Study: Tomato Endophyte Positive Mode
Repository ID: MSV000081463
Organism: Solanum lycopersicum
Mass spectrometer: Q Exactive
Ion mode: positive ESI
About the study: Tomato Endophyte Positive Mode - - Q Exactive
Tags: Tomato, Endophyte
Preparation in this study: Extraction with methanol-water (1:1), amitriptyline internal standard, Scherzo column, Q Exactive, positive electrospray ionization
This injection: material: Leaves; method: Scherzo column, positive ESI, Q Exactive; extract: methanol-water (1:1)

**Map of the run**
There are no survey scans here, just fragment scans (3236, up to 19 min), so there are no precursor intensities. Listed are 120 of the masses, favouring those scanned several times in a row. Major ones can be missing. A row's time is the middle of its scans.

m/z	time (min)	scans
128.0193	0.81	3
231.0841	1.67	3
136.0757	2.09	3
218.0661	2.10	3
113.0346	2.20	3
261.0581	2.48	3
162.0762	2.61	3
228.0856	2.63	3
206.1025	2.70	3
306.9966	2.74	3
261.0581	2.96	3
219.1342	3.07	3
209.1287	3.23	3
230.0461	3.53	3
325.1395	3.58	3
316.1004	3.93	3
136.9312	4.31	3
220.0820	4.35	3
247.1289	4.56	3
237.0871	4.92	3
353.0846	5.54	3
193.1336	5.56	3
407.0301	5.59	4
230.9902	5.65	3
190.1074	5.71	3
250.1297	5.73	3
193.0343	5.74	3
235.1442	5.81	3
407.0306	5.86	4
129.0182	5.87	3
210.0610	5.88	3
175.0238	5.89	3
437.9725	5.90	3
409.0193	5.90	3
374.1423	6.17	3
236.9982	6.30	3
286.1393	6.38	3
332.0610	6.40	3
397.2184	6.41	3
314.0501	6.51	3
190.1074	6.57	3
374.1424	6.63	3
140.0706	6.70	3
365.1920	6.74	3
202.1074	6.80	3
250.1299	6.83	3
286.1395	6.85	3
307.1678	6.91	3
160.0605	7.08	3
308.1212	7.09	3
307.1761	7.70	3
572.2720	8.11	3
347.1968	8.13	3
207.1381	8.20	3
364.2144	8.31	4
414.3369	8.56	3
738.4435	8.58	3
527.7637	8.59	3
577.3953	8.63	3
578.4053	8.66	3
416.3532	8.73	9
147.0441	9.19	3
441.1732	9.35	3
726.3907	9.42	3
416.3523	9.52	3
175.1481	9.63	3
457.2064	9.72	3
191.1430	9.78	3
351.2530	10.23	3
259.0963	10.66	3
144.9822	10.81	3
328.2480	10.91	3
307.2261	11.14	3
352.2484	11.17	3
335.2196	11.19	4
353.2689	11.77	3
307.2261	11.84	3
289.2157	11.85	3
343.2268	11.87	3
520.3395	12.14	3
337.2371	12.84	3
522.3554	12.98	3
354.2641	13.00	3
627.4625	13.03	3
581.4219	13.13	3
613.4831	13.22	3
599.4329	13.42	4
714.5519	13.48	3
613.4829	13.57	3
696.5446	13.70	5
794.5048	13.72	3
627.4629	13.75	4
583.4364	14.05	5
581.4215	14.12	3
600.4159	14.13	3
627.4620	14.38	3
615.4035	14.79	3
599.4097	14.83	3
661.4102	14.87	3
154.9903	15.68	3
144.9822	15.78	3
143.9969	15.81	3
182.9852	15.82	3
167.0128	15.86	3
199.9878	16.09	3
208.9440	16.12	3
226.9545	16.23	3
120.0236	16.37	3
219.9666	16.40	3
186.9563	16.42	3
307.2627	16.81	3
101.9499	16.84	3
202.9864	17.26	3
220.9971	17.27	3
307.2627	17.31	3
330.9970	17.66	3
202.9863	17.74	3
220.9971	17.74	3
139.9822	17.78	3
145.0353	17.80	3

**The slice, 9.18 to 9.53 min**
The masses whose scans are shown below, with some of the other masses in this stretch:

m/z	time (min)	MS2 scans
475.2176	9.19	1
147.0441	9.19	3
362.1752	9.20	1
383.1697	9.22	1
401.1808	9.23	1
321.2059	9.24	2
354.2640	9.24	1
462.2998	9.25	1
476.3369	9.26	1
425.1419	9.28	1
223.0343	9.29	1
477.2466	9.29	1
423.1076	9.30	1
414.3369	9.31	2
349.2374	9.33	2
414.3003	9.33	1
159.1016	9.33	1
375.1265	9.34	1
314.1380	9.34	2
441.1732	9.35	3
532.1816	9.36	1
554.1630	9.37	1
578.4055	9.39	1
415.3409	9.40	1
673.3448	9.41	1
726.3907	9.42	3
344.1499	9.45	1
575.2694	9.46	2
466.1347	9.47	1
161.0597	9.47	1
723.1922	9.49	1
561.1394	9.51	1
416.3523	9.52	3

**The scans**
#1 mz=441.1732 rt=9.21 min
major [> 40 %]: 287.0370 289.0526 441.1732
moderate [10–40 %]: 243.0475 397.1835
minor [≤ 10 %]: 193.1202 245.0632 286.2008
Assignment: Ion C19H30NaO10+, likely [M+Na]+ of C19H30O10; structure open. Estimated probability 0.98.
Peak formulas, by exact mass: 193.1202 = C10H18NaO2+ | 243.0475 = C8H12NaO7+ | 245.0632 = C8H14NaO7+ | 287.0370 = C9H12NaO9+ | 289.0526 = C9H14NaO9+ | 397.1835 = C18H30NaO8+ (loss of CO2) | 441.1732 = C19H30NaO10+ precursor

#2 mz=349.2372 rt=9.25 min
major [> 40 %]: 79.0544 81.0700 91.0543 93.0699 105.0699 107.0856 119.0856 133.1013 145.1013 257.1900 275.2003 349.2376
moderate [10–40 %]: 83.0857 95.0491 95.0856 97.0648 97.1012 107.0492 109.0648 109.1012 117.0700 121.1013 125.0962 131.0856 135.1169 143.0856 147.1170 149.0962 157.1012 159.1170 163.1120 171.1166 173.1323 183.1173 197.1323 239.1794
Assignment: A weak lead: MG 18:4;O, C21H34O5, [M+H-H2O]+. Estimated probability 0.58.
Peak formulas, by exact mass: 79.0544 = C6H7+ | 81.0700 = C6H9+ | 83.0857 = C6H11+ | 91.0543 = C7H7+ | 93.0699 = C7H9+ | 95.0491 = C6H7O+ | 95.0856 = C7H11+ | 97.0648 = C6H9O+ | 97.1012 = C7H13+ | 105.0699 = C8H9+ | 107.0492 = C7H7O+ | 107.0856 = C8H11+ | 109.0648 = C7H9O+ | 109.1012 = C8H13+ | 117.0700 = C9H9+ | 119.0856 = C9H11+ | 121.1013 = C9H13+ | 125.0962 = C8H13O+ | 131.0856 = C10H11+ | 133.1013 = C10H13+ | 135.1169 = C10H15+ | 143.0856 = C11H11+ | 145.1013 = C11H13+ | 147.1170 = C11H15+ | 149.0962 = C10H13O+ | 157.1012 = C12H13+ | 159.1170 = C12H15+ | 163.1120 = C11H15O+ | 171.1166 = C13H15+ | 173.1323 = C13H17+ | 183.1173 = C14H15+ | 239.1794 = C18H23+ | 257.1900 = C18H25O+ (loss of C3H8O3) | 275.2003 = C18H27O2+ (loss of C3H6O2) | 349.2376 = C21H33O4+ precursor

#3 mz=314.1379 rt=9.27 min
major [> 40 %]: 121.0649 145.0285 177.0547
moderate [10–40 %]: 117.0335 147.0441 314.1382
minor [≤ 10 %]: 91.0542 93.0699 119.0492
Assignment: Putatively feruloyltyramine (C18H19NO4, [M+H]+): COc1cc(C=CC(=O)NCCc2ccc(O)cc2)ccc1O. Class: Benzenoids / Phenols.
Peak formulas, by exact mass: 91.0542 = C7H7+ benzyl/tropylium | 93.0699 = C7H9+ | 117.0335 = C8H5O+ | 121.0649 = C8H9O+ from *CCc1ccc(O)cc1 | 145.0285 = C9H5O2+ | 147.0441 = C9H7O2+ coumaroyl acylium | 177.0547 = C10H9O3+ feruloyl acylium | 314.1382 = C18H20NO4+ precursor

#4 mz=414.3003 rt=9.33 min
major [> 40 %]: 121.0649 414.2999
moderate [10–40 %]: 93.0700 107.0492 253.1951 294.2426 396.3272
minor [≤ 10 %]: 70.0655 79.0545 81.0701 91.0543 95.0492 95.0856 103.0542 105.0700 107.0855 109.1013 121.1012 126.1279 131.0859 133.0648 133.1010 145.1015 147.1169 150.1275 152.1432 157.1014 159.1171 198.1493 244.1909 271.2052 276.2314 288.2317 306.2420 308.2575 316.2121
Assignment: Ion C26H40NO3+, likely [M+H]+ of C26H39NO3; structure open. Estimated probability 0.82.
Peak formulas, by exact mass: 70.0655 = C4H8N+ | 79.0545 = C6H7+ | 81.0701 = C6H9+ | 91.0543 = C7H7+ | 93.0700 = C7H9+ | 95.0492 = C6H7O+ | 95.0856 = C7H11+ | 103.0542 = C8H7+ | 105.0700 = C8H9+ | 107.0492 = C7H7O+ | 107.0855 = C8H11+ | 109.1013 = C8H13+ | 121.0649 = C8H9O+ | 121.1012 = C9H13+ | 126.1279 = C8H16N+ | 131.0859 = C10H11+ | 133.0648 = C9H9O+ | 133.1010 = C10H13+ | 145.1015 = C11H13+ | 147.1169 = C11H15+ | 150.1275 = C10H16N+ | 152.1432 = C10H18N+ | 157.1014 = C12H13+ | 159.1171 = C12H15+ | 198.1493 = C11H20NO2+ | 244.1909 = C13H26NO3+ | 253.1951 = C19H25+ | 271.2052 = C19H27O+ | 276.2314 = C18H30NO+ | 288.2317 = C19H30NO+ | 294.2426 = C18H32NO2+ | 306.2420 = C19H32NO2+ | 308.2575 = C19H34NO2+ | 414.2999 = C26H40NO3+ precursor

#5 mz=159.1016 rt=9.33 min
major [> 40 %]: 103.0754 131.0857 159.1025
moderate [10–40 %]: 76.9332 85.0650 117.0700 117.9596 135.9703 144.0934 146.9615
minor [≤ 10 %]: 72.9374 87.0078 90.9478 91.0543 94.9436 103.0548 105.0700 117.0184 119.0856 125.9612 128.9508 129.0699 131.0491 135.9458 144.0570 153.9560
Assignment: Ion C8H15O3+, likely [M+H]+ of C8H14O3; structure open.

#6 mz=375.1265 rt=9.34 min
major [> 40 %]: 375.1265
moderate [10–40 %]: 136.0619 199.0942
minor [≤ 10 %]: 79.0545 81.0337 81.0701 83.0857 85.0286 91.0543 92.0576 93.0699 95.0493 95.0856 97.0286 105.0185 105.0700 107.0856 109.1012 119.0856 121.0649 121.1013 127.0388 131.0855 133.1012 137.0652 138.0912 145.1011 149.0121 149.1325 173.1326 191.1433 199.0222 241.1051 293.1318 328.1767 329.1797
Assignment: Mass differences fit C6H8O6 to 199.0942. Fragments with one fitting formula: 173.1326 C13H17+, 149.1325 C11H17+, 145.1011 C11H13+, 136.0619 C5H6N5+, 133.1012 C10H13+, 131.0855 C10H11+, 121.1013 C9H13+, 121.0649 C8H9O+, 119.0856 C9H11+, 109.1012 C8H13+, 107.0856 C8H11+, 105.0700 C8H9+, 105.0185 C3H5O4+, 97.0286 C5H5O2+, 95.0856 C7H11+, 95.0493 C6H7O+, 93.0699 C7H9+, 91.0543 C7H7+, 85.0286 C4H5O2+, 83.0857 C6H11+, 81.0701 C6H9+, 81.0337 C5H5O+, 79.0545 C6H7+. Commonly read as 136.0619 (protonated adenine), 91.0543 (benzyl or tropylium), though other structures fit.

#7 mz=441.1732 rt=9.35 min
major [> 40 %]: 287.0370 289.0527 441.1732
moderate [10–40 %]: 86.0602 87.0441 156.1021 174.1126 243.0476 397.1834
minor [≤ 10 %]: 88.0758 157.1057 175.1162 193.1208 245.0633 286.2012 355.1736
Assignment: Ion C19H30NaO10+, likely [M+Na]+ of C19H30O10; structure open. Estimated probability 0.96.
Peak formulas, by exact mass: 87.0441 = C4H7O2+ | 193.1208 = C10H18NaO2+ | 243.0476 = C8H12NaO7+ | 245.0633 = C8H14NaO7+ | 287.0370 = C9H12NaO9+ | 289.0527 = C9H14NaO9+ | 355.1736 = C16H28NaO7+ (loss of C3H2O3) | 397.1834 = C18H30NaO8+ (loss of CO2) | 441.1732 = C19H30NaO10+ precursor

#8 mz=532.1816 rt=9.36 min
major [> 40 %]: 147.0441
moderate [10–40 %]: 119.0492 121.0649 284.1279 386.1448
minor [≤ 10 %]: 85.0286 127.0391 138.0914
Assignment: Ion C26H30NO11+, likely [M+H]+ of C26H29NO11; structure open. Estimated probability 0.98. Likely class: Organooxygen compounds.
Peak formulas, by exact mass: 85.0286 = C4H5O2+ | 119.0492 = C8H7O+ | 121.0649 = C8H9O+ | 127.0391 = C6H7O3+ | 138.0914 = C8H12NO+ | 147.0441 = C9H7O2+ | 284.1279 = C17H18NO3+ | 386.1448 = C17H24NO9+
Chance of each structure for C26H29NO11 [M+H]+: O=C(O)CC(=O)OCC1OC(Oc2ccc(CCNC(=O)C=Cc3ccc(O)cc3)cc2)C(O)C(O)C1O (in silico), p=0.14 | O=C(O)CC(=O)OCC1OC(Oc2ccc(C=CC(=O)NCCc3ccc(O)cc3)cc2)C(O)C(O)C1O (in silico), p=0.05 | other, p=0.81

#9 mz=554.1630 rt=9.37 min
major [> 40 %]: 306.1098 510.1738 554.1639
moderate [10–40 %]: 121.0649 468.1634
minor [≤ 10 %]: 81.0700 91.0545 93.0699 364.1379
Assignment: Elutes with scan 8, and the two masses fit one molecule, C26H29NO11, as [M+H]+ there and [M+Na]+ here. So this ion is probably C26H29NNaO11+.
Peak formulas, by exact mass: 81.0700 = C6H9+ | 91.0545 = C7H7+ | 93.0699 = C7H9+ | 121.0649 = C8H9O+ | 306.1098 = C17H17NNaO3+ | 468.1634 = C23H27NNaO8+ (loss of C3H2O3) | 510.1738 = C25H29NNaO9+ (loss of CO2) | 554.1639 = C26H29NNaO11+ precursor

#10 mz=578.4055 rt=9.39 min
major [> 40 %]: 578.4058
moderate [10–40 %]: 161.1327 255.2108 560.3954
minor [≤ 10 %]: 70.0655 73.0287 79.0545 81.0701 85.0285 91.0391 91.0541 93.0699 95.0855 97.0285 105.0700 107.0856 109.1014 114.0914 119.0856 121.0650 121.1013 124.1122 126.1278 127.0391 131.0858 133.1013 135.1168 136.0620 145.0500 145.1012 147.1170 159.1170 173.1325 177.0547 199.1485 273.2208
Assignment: The ion is C33H56NO7+. Estimated probability 0.99. Likely class: Steroids and steroid derivatives.
Peak formulas, by exact mass: 70.0655 = C4H8N+ | 73.0287 = C3H5O2+ | 79.0545 = C6H7+ | 81.0701 = C6H9+ | 85.0285 = C4H5O2+ | 91.0391 = C3H7O3+ | 91.0541 = C7H7+ | 93.0699 = C7H9+ | 95.0855 = C7H11+ | 97.0285 = C5H5O2+ | 105.0700 = C8H9+ | 107.0856 = C8H11+ | 109.1014 = C8H13+ | 114.0914 = C6H12NO+ | 119.0856 = C9H11+ | 121.0650 = C8H9O+ | 121.1013 = C9H13+ | 124.1122 = C8H14N+ | 126.1278 = C8H16N+ | 127.0391 = C6H7O3+ | 131.0858 = C10H11+ | 133.1013 = C10H13+ | 135.1168 = C10H15+ | 145.0500 = C6H9O4+ | 145.1012 = C11H13+ | 147.1170 = C11H15+ | 159.1170 = C12H15+ | 161.1327 = C12H17+ | 173.1325 = C13H17+ | 177.0547 = C10H9O3+ | 199.1485 = C15H19+ | 255.2108 = C19H27+ | 273.2208 = C19H29O+ | 560.3954 = C33H54NO6+ (loss of H2O) | 578.4058 = C33H56NO7+ precursor

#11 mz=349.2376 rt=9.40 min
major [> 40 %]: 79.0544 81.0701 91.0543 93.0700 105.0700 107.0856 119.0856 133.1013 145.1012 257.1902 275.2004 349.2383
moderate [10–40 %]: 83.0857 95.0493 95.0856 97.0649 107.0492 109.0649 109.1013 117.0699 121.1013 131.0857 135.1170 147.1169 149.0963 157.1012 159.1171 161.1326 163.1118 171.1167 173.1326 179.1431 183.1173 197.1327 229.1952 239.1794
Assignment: The ion is C21H33O4+. Estimated probability 1.00.
Peak formulas, by exact mass: 79.0544 = C6H7+ | 81.0701 = C6H9+ | 83.0857 = C6H11+ | 91.0543 = C7H7+ | 93.0700 = C7H9+ | 95.0493 = C6H7O+ | 95.0856 = C7H11+ | 97.0649 = C6H9O+ | 105.0700 = C8H9+ | 107.0492 = C7H7O+ | 107.0856 = C8H11+ | 109.0649 = C7H9O+ | 109.1013 = C8H13+ | 117.0699 = C9H9+ | 119.0856 = C9H11+ | 121.1013 = C9H13+ | 131.0857 = C10H11+ | 133.1013 = C10H13+ | 135.1170 = C10H15+ | 145.1012 = C11H13+ | 147.1169 = C11H15+ | 149.0963 = C10H13O+ | 157.1012 = C12H13+ | 159.1171 = C12H15+ | 161.1326 = C12H17+ | 163.1118 = C11H15O+ | 171.1167 = C13H15+ | 173.1326 = C13H17+ | 179.1431 = C12H19O+ | 183.1173 = C14H15+ | 229.1952 = C17H25+ | 239.1794 = C18H23+ | 257.1902 = C18H25O+ (loss of C3H8O3) | 275.2004 = C18H27O2+ (loss of C3H6O2) | 349.2383 = C21H33O4+ precursor

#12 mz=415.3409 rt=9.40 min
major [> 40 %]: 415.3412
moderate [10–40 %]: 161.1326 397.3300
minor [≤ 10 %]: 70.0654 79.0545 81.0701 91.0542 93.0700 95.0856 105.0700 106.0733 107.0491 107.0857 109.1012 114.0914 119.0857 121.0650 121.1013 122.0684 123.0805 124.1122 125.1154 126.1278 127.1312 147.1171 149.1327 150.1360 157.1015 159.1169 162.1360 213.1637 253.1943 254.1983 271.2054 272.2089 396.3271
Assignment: Ion C27H44NO2+, likely [M+H]+ of C27H43NO2; structure open. Estimated probability 0.83. Likely class: Steroids and steroid derivatives. The selected precursor is its M+1 isotope peak.

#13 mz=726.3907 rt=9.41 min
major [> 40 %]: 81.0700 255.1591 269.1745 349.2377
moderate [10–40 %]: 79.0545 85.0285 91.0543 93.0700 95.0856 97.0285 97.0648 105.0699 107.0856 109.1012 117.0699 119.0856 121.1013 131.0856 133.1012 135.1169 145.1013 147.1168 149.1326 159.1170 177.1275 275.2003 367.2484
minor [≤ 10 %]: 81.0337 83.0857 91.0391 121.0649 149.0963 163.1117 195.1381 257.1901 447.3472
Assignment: Best ion formula, uncertain: C33H60NO16+. Estimated probability 0.59.
Peak formulas, by exact mass: 79.0545 = C6H7+ | 81.0337 = C5H5O+ | 81.0700 = C6H9+ | 83.0857 = C6H11+ | 85.0285 = C4H5O2+ | 91.0391 = C3H7O3+ | 91.0543 = C7H7+ | 93.0700 = C7H9+ | 95.0856 = C7H11+ | 97.0285 = C5H5O2+ | 97.0648 = C6H9O+ | 105.0699 = C8H9+ | 107.0856 = C8H11+ | 109.1012 = C8H13+ | 117.0699 = C9H9+ | 119.0856 = C9H11+ | 121.0649 = C8H9O+ | 121.1013 = C9H13+ | 131.0856 = C10H11+ | 133.1012 = C10H13+ | 135.1169 = C10H15+ | 145.1013 = C11H13+ | 147.1168 = C11H15+ | 149.0963 = C10H13O+ | 149.1326 = C11H17+ | 159.1170 = C12H15+ | 163.1117 = C11H15O+ | 177.1275 = C12H17O+ | 195.1381 = C12H19O2+ | 255.1591 = C14H23O4+ | 257.1901 = C18H25O+ | 269.1745 = C15H25O4+ | 275.2003 = C18H27O2+ | 349.2377 = C21H33O4+ | 367.2484 = C21H35O5+ | 447.3472 = C28H47O4+

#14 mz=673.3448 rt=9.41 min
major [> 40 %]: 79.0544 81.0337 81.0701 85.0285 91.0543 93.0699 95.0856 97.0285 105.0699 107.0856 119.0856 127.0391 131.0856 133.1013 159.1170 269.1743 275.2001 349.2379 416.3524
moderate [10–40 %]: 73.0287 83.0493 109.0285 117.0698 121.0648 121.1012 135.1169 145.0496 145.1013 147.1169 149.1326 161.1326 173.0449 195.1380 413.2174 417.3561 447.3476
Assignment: Best ion formula, uncertain: C33H53O14+. Estimated probability 0.81.
Peak formulas, by exact mass: 73.0287 = C3H5O2+ | 79.0544 = C6H7+ | 81.0337 = C5H5O+ | 81.0701 = C6H9+ | 83.0493 = C5H7O+ | 85.0285 = C4H5O2+ | 91.0543 = C7H7+ | 93.0699 = C7H9+ | 95.0856 = C7H11+ | 97.0285 = C5H5O2+ | 105.0699 = C8H9+ | 107.0856 = C8H11+ | 109.0285 = C6H5O2+ | 117.0698 = C9H9+ | 119.0856 = C9H11+ | 121.0648 = C8H9O+ | 121.1012 = C9H13+ | 127.0391 = C6H7O3+ | 131.0856 = C10H11+ | 133.1013 = C10H13+ | 135.1169 = C10H15+ | 145.0496 = C6H9O4+ | 145.1013 = C11H13+ | 147.1169 = C11H15+ | 149.1326 = C11H17+ | 159.1170 = C12H15+ | 161.1326 = C12H17+ | 173.0449 = C7H9O5+ | 195.1380 = C12H19O2+ | 269.1743 = C15H25O4+ | 275.2001 = C18H27O2+ | 349.2379 = C21H33O4+ | 413.2174 = C21H33O8+ | 447.3476 = C28H47O4+

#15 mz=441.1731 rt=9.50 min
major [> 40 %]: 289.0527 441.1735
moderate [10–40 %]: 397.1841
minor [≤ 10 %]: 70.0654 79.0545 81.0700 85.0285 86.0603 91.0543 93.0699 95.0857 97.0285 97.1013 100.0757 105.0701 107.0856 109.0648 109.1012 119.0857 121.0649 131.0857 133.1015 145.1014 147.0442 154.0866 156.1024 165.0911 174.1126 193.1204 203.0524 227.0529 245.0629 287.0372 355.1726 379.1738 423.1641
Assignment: Best ion formula, uncertain: C19H30NaO10+. Estimated probability 0.76.
Peak formulas, by exact mass: 79.0545 = C6H7+ | 81.0700 = C6H9+ | 85.0285 = C4H5O2+ | 91.0543 = C7H7+ | 93.0699 = C7H9+ | 95.0857 = C7H11+ | 97.0285 = C5H5O2+ | 97.1013 = C7H13+ | 105.0701 = C8H9+ | 107.0856 = C8H11+ | 109.0648 = C7H9O+ | 109.1012 = C8H13+ | 119.0857 = C9H11+ | 121.0649 = C8H9O+ | 131.0857 = C10H11+ | 133.1015 = C10H13+ | 145.1014 = C11H13+ | 147.0442 = C9H7O2+ | 165.0911 = C10H13O2+ | 193.1204 = C10H18NaO2+ | 203.0524 = C6H12NaO6+ | 227.0529 = C8H12NaO6+ | 245.0629 = C8H14NaO7+ | 287.0372 = C9H12NaO9+ | 289.0527 = C9H14NaO9+ | 355.1726 = C16H28NaO7+ (loss of C3H2O3) | 379.1738 = C18H28NaO7+ (loss of CH2O3) | 397.1841 = C18H30NaO8+ (loss of CO2) | 423.1641 = C19H28NaO9+ (loss of H2O) | 441.1735 = C19H30NaO10+ precursor

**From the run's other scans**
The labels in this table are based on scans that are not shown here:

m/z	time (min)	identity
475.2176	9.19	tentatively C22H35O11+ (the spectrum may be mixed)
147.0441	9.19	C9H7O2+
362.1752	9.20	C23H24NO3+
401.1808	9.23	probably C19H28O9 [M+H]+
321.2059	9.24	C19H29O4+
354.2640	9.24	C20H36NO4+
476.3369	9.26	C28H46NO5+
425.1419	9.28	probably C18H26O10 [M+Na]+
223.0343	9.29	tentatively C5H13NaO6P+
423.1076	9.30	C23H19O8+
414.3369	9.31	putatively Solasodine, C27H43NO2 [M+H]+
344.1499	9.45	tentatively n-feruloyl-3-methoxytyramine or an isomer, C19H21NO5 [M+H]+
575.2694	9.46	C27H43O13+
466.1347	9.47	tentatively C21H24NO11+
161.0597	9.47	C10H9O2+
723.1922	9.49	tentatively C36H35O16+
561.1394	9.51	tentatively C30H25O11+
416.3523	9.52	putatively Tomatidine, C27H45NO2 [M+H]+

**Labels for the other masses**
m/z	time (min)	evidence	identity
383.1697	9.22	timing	probably [M+H-H2O]+ of the molecule that gives 401.1808 (C19H28O9)
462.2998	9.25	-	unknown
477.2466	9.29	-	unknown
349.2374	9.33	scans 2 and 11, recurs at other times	tentatively MG 18:4;O, C21H34O5 [M+H-H2O]+ (perhaps background, or a peak's tail)
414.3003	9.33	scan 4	probably C26H39NO3 [M+H]+
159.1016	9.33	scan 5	probably C8H14O3 [M+H]+
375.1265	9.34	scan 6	unknown
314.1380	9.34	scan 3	putatively feruloyltyramine, C18H19NO4 [M+H]+
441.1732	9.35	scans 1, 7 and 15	probably C19H30O10 [M+Na]+
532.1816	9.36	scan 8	probably C26H29NO11 [M+H]+
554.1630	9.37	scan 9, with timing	probably [M+Na]+ of the molecule that gives 532.1816 (C26H29NO11)
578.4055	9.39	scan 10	C33H56NO7+
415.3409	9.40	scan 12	perhaps an isotope peak of C27H44NO2+
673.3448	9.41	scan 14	tentatively C33H53O14+
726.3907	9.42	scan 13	tentatively C33H60NO16+

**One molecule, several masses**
- At 9.23 min, 2 masses probably come from one molecule, C19H28O9: 401.1808 [M+H]+ and 383.1697 [M+H-H2O]+.
- At 9.36 min, 2 masses probably come from one molecule, C26H29NO11: 532.1816 [M+H]+ and 554.1630 [M+Na]+.